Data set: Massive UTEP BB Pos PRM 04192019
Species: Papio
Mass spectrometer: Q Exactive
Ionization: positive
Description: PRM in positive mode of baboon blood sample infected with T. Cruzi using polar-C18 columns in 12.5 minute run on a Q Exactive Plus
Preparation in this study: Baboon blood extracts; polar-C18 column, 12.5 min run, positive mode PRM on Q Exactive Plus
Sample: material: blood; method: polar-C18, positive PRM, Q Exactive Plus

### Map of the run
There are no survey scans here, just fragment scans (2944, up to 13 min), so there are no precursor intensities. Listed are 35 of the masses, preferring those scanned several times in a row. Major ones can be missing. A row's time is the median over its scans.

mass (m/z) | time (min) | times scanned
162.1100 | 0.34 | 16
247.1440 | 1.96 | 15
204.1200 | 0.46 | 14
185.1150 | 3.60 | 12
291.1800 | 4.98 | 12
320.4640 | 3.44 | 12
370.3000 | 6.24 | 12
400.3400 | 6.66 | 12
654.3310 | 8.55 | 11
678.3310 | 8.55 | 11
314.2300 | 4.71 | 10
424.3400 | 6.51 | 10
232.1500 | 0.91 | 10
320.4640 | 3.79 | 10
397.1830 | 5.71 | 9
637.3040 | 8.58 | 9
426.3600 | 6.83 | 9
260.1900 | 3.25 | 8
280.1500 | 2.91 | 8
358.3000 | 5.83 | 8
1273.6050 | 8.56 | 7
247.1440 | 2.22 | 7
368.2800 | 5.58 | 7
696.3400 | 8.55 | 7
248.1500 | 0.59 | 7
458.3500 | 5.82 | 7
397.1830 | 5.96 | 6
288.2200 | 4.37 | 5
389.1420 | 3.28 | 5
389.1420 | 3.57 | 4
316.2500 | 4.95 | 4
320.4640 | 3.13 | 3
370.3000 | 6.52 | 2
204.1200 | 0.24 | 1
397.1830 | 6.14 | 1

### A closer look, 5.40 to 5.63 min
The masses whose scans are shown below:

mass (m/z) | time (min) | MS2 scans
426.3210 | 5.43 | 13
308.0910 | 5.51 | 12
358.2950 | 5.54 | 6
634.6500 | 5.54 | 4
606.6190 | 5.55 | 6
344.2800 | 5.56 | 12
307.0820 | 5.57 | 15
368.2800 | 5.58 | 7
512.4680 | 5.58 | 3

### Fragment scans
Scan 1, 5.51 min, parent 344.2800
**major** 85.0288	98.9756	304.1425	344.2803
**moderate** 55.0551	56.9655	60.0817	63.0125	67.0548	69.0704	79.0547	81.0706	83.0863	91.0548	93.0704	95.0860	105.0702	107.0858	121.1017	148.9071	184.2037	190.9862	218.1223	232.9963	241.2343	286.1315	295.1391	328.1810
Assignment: The ion is C19H38NO4+. Estimated probability 0.94. Likely class: Fatty Acyls.
Assigned peaks:
55.0551 = C4H7+
60.0817 = C3H10N+
67.0548 = C5H7+
69.0704 = C5H9+
79.0547 = C6H7+
81.0706 = C6H9+
83.0863 = C6H11+
85.0288 = C4H5O2+
91.0548 = C7H7+
93.0704 = C7H9+
95.0860 = C7H11+
105.0702 = C8H9+
107.0858 = C8H11+
121.1017 = C9H13+
344.2803 = C19H38NO4+ precursor

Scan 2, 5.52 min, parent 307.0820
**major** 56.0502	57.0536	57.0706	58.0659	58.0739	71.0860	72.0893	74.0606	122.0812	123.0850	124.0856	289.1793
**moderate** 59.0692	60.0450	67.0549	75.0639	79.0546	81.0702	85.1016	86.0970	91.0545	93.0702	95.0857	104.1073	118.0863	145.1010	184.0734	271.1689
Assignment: Best ion formula, uncertain: C16H11N4O3+. This spectrum alone may not be enough to confirm it.

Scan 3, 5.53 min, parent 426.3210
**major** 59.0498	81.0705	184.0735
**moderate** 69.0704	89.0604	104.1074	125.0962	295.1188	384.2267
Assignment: Small ions: 104.1074 C5H14NO+, 89.0604 C4H9O2+, 81.0705 C6H9+, 69.0704 C5H9+, 59.0498 C3H7O+. Commonly read as 104.1074 (choline), 89.0604 (polyethylene glycol unit), though other structures fit. No formula scored well. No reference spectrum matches.

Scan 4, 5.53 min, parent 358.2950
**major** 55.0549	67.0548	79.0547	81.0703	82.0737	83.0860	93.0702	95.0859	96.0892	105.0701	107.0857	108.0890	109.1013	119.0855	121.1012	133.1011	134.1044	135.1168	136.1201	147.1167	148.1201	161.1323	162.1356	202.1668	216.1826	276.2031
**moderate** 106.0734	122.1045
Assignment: Best ion formula, uncertain: C20H40NO4+. This scan alone may not settle the call. Estimated probability 0.75.
Assigned peaks:
55.0549 = C4H7+
67.0548 = C5H7+
79.0547 = C6H7+
81.0703 = C6H9+
83.0860 = C6H11+
93.0702 = C7H9+
95.0859 = C7H11+
105.0701 = C8H9+
107.0857 = C8H11+
109.1013 = C8H13+
119.0855 = C9H11+
121.1012 = C9H13+
133.1011 = C10H13+
135.1168 = C10H15+
147.1167 = C11H15+
161.1323 = C12H17+

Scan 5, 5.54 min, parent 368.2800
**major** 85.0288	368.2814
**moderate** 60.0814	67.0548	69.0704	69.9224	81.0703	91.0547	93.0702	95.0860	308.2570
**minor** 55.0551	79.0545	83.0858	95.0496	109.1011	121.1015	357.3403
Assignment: The ion is C21H38NO4+. Estimated probability 1.00. Likely class: Fatty Acyls.
Assigned peaks:
60.0814 = C3H10N+
67.0548 = C5H7+
69.0704 = C5H9+
81.0703 = C6H9+
83.0858 = C6H11+
85.0288 = C4H5O2+
91.0547 = C7H7+
93.0702 = C7H9+
95.0860 = C7H11+
109.1011 = C8H13+
308.2570 = C19H34NO2+ (loss of C2H4O2)
368.2814 = C21H38NO4+ precursor

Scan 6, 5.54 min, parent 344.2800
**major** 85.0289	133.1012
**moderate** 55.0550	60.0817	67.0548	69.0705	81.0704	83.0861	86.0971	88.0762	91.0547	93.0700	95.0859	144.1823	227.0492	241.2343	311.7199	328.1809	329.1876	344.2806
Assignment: The ion is C19H38NO4+. Estimated probability 0.98. Likely class: Fatty Acyls.
Assigned peaks:
55.0550 = C4H7+
60.0817 = C3H10N+
67.0548 = C5H7+
69.0705 = C5H9+
81.0704 = C6H9+
83.0861 = C6H11+
85.0289 = C4H5O2+
86.0971 = C5H12N+
88.0762 = C4H10NO+
91.0547 = C7H7+
93.0700 = C7H9+
95.0859 = C7H11+
133.1012 = C10H13+
344.2806 = C19H38NO4+ precursor

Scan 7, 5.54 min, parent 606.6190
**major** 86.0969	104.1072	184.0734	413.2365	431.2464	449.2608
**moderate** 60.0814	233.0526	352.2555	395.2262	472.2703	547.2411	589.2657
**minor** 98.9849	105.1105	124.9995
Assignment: Small ions: 104.1072 C5H14NO+, 86.0969 C5H12N+, 60.0814 C3H10N+. Commonly read as 104.1072 (choline), though other structures fit. No formula scored well. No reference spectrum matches.

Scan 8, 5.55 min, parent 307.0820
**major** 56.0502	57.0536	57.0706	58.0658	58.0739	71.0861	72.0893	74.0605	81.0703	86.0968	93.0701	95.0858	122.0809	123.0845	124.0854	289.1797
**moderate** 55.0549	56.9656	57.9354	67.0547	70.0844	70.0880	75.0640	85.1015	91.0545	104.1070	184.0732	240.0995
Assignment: Best ion formula, uncertain: C16H11N4O3+. This spectrum alone may not be enough to confirm it.

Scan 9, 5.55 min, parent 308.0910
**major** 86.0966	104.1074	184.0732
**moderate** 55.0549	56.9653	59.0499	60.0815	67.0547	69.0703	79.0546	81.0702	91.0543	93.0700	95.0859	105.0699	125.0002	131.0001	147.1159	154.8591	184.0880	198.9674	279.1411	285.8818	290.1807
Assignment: Small ions: 105.0699 C8H9+, 104.1074 C5H14NO+, 95.0859 C7H11+, 93.0700 C7H9+, 91.0543 C7H7+, 86.0966 C5H12N+, 81.0702 C6H9+, 79.0546 C6H7+, 69.0703 C5H9+, 67.0547 C5H7+, 60.0815 C3H10N+, 59.0499 C3H7O+, 55.0549 C4H7+. Commonly read as 104.1074 (choline), though other structures fit. No formula scored well. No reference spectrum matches.

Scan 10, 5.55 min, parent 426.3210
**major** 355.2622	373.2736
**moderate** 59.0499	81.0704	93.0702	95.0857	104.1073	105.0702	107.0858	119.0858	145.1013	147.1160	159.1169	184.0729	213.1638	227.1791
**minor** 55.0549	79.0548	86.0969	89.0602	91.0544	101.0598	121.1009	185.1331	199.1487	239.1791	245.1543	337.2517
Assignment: The ion is C24H44NO5+. Estimated probability 1.00. Likely class: Steroids and steroid derivatives.
Assigned peaks:
59.0499 = C3H7O+
79.0548 = C6H7+
81.0704 = C6H9+
93.0702 = C7H9+
95.0857 = C7H11+
101.0598 = C5H9O2+
105.0702 = C8H9+
107.0858 = C8H11+
119.0858 = C9H11+
121.1009 = C9H13+
145.1013 = C11H13+
147.1160 = C11H15+
159.1169 = C12H15+
185.1331 = C14H17+
199.1487 = C15H19+
213.1638 = C16H21+
227.1791 = C17H23+
355.2622 = C24H35O2+
373.2736 = C24H37O3+ (loss of 2 H2O + NH3)

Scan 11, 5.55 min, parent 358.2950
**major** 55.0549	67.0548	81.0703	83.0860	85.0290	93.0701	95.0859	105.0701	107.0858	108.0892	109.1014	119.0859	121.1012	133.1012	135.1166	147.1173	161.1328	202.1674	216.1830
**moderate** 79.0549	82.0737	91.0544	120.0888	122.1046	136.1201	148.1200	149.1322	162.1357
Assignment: Best ion formula, uncertain: C20H40NO4+. This scan alone may not settle the call. Estimated probability 0.75.
Assigned peaks:
55.0549 = C4H7+
67.0548 = C5H7+
79.0549 = C6H7+
81.0703 = C6H9+
83.0860 = C6H11+
85.0290 = C4H5O2+
91.0544 = C7H7+
93.0701 = C7H9+
95.0859 = C7H11+
105.0701 = C8H9+
107.0858 = C8H11+
109.1014 = C8H13+
119.0859 = C9H11+
121.1012 = C9H13+
133.1012 = C10H13+
135.1166 = C10H15+
147.1173 = C11H15+
149.1322 = C11H17+
161.1328 = C12H17+

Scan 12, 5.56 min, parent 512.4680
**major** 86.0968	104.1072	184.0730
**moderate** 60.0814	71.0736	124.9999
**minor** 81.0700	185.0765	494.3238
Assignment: Small ions: 104.1072 C5H14NO+, 86.0968 C5H12N+, 60.0814 C3H10N+. Commonly read as 104.1072 (choline), though other structures fit. No formula scored well. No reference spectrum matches.

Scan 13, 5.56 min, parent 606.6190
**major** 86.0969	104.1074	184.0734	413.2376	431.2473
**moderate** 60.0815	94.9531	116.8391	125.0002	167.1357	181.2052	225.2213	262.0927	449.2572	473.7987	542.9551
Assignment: Small ions: 104.1074 C5H14NO+, 86.0969 C5H12N+, 60.0815 C3H10N+. Commonly read as 104.1074 (choline), though other structures fit. No formula scored well. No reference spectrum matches.

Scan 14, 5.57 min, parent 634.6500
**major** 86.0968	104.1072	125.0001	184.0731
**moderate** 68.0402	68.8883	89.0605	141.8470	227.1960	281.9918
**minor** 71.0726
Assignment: Small ions: 104.1072 C5H14NO+, 89.0605 C4H9O2+, 86.0968 C5H12N+. Commonly read as 104.1072 (choline), though other structures fit. No formula scored well. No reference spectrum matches.

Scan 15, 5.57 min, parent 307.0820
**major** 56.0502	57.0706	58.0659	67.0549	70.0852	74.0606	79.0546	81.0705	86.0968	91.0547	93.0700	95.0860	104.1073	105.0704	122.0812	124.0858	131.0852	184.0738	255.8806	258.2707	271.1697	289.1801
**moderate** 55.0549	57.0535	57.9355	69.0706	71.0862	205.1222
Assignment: Small ions: 122.0812 C4H12NO3+, 105.0704 C8H9+, 104.1073 C5H14NO+, 95.0860 C7H11+, 93.0700 C7H9+, 91.0547 C7H7+, 86.0968 C5H12N+, 81.0705 C6H9+, 79.0546 C6H7+, 74.0606 C3H8NO+, 69.0706 C5H9+, 67.0549 C5H7+, 58.0659 C3H8N+, 57.0706 C4H9+, 56.0502 C3H6N+, 55.0549 C4H7+. Commonly read as 104.1073 (choline), 91.0547 (benzyl or tropylium), though other structures fit. No formula scored well. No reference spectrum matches.

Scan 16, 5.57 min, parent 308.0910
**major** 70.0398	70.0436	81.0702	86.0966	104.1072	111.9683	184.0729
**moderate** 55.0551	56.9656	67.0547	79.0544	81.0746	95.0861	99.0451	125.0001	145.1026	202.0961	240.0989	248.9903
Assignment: Small ions: 145.1026 C11H13+, 104.1072 C5H14NO+, 95.0861 C7H11+, 86.0966 C5H12N+, 81.0702 C6H9+, 79.0544 C6H7+, 67.0547 C5H7+, 55.0551 C4H7+. Commonly read as 104.1072 (choline), though other structures fit. No formula scored well. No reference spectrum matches.

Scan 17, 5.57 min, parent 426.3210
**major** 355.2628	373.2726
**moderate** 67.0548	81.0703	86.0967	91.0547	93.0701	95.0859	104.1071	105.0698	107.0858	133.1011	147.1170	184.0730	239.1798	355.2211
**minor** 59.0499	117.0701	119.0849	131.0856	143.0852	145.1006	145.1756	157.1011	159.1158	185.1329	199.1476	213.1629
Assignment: The ion is C24H44NO5+. Estimated probability 1.00. Likely class: Steroids and steroid derivatives.
Assigned peaks:
59.0499 = C3H7O+
67.0548 = C5H7+
81.0703 = C6H9+
91.0547 = C7H7+
93.0701 = C7H9+
95.0859 = C7H11+
105.0698 = C8H9+
107.0858 = C8H11+
119.0849 = C9H11+
131.0856 = C10H11+
133.1011 = C10H13+
143.0852 = C11H11+
145.1006 = C11H13+
147.1170 = C11H15+
157.1011 = C12H13+
159.1158 = C12H15+
185.1329 = C14H17+
213.1629 = C16H21+
355.2628 = C24H35O2+
373.2726 = C24H37O3+ (loss of 2 H2O + NH3)

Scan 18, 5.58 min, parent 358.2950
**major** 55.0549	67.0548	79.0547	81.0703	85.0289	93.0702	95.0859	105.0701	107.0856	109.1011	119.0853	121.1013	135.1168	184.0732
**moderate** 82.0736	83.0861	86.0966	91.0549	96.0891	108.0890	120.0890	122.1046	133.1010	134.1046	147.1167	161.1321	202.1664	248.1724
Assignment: Candidate ion formulas, none certain: C20H40NO4+, score 0.70. Under C20H40NO4+: fragment formulas: 161.1321 C12H17+, 147.1167 C11H15+, 135.1168 C10H15+, 133.1010 C10H13+, 121.1013 C9H13+, 119.0853 C9H11+, 109.1011 C8H13+, 107.0856 C8H11+, 105.0701 C8H9+, 95.0859 C7H11+, 93.0702 C7H9+, 91.0549 C7H7+, 86.0966 C5H12N+, 85.0289 C4H5O2+, 83.0861 C6H11+, 81.0703 C6H9+, 79.0547 C6H7+, 67.0548 C5H7+, 55.0549 C4H7+. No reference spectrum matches.

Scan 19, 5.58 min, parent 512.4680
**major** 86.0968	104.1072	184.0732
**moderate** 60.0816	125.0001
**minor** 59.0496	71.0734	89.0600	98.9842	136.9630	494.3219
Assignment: Small ions: 104.1072 C5H14NO+, 86.0968 C5H12N+, 60.0816 C3H10N+. Commonly read as 104.1072 (choline), though other structures fit. No formula scored well. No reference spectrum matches.

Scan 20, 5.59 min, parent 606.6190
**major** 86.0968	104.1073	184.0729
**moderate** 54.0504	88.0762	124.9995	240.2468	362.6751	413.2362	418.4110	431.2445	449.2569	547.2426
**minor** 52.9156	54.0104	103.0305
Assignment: Small ions: 104.1073 C5H14NO+, 88.0762 C4H10NO+, 86.0968 C5H12N+. Commonly read as 104.1073 (choline), though other structures fit. No formula scored well. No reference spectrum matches.

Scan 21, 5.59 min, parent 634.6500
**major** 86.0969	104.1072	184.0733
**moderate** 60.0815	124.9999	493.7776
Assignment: Small ions: 104.1072 C5H14NO+, 86.0969 C5H12N+, 60.0815 C3H10N+. Commonly read as 104.1072 (choline), though other structures fit. No formula scored well. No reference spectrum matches.

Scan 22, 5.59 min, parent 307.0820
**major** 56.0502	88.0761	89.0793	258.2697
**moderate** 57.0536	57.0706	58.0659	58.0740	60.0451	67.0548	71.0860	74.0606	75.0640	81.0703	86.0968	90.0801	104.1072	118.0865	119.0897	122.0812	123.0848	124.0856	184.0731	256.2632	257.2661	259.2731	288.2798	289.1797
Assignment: Best ion formula, uncertain: C16H11N4O3+. This spectrum alone may not be enough to confirm it.

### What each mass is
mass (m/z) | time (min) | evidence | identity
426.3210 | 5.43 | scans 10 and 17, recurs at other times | C24H44NO5+ (perhaps background, or a peak's tail)
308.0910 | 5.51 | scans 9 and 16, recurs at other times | no label (perhaps background, or a peak's tail)
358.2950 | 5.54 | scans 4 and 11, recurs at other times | tentatively C20H40NO4+ (perhaps background, or a peak's tail)
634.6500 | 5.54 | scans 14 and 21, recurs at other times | no label (perhaps background, or a peak's tail)
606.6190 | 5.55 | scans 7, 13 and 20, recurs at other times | no label (perhaps background, or a peak's tail)
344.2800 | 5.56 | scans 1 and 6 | C19H38NO4+
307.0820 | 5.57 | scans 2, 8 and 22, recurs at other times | tentatively C16H11N4O3+ (perhaps background, or a peak's tail)
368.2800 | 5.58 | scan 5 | C21H38NO4+
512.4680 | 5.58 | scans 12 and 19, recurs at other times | no label (perhaps background, or a peak's tail)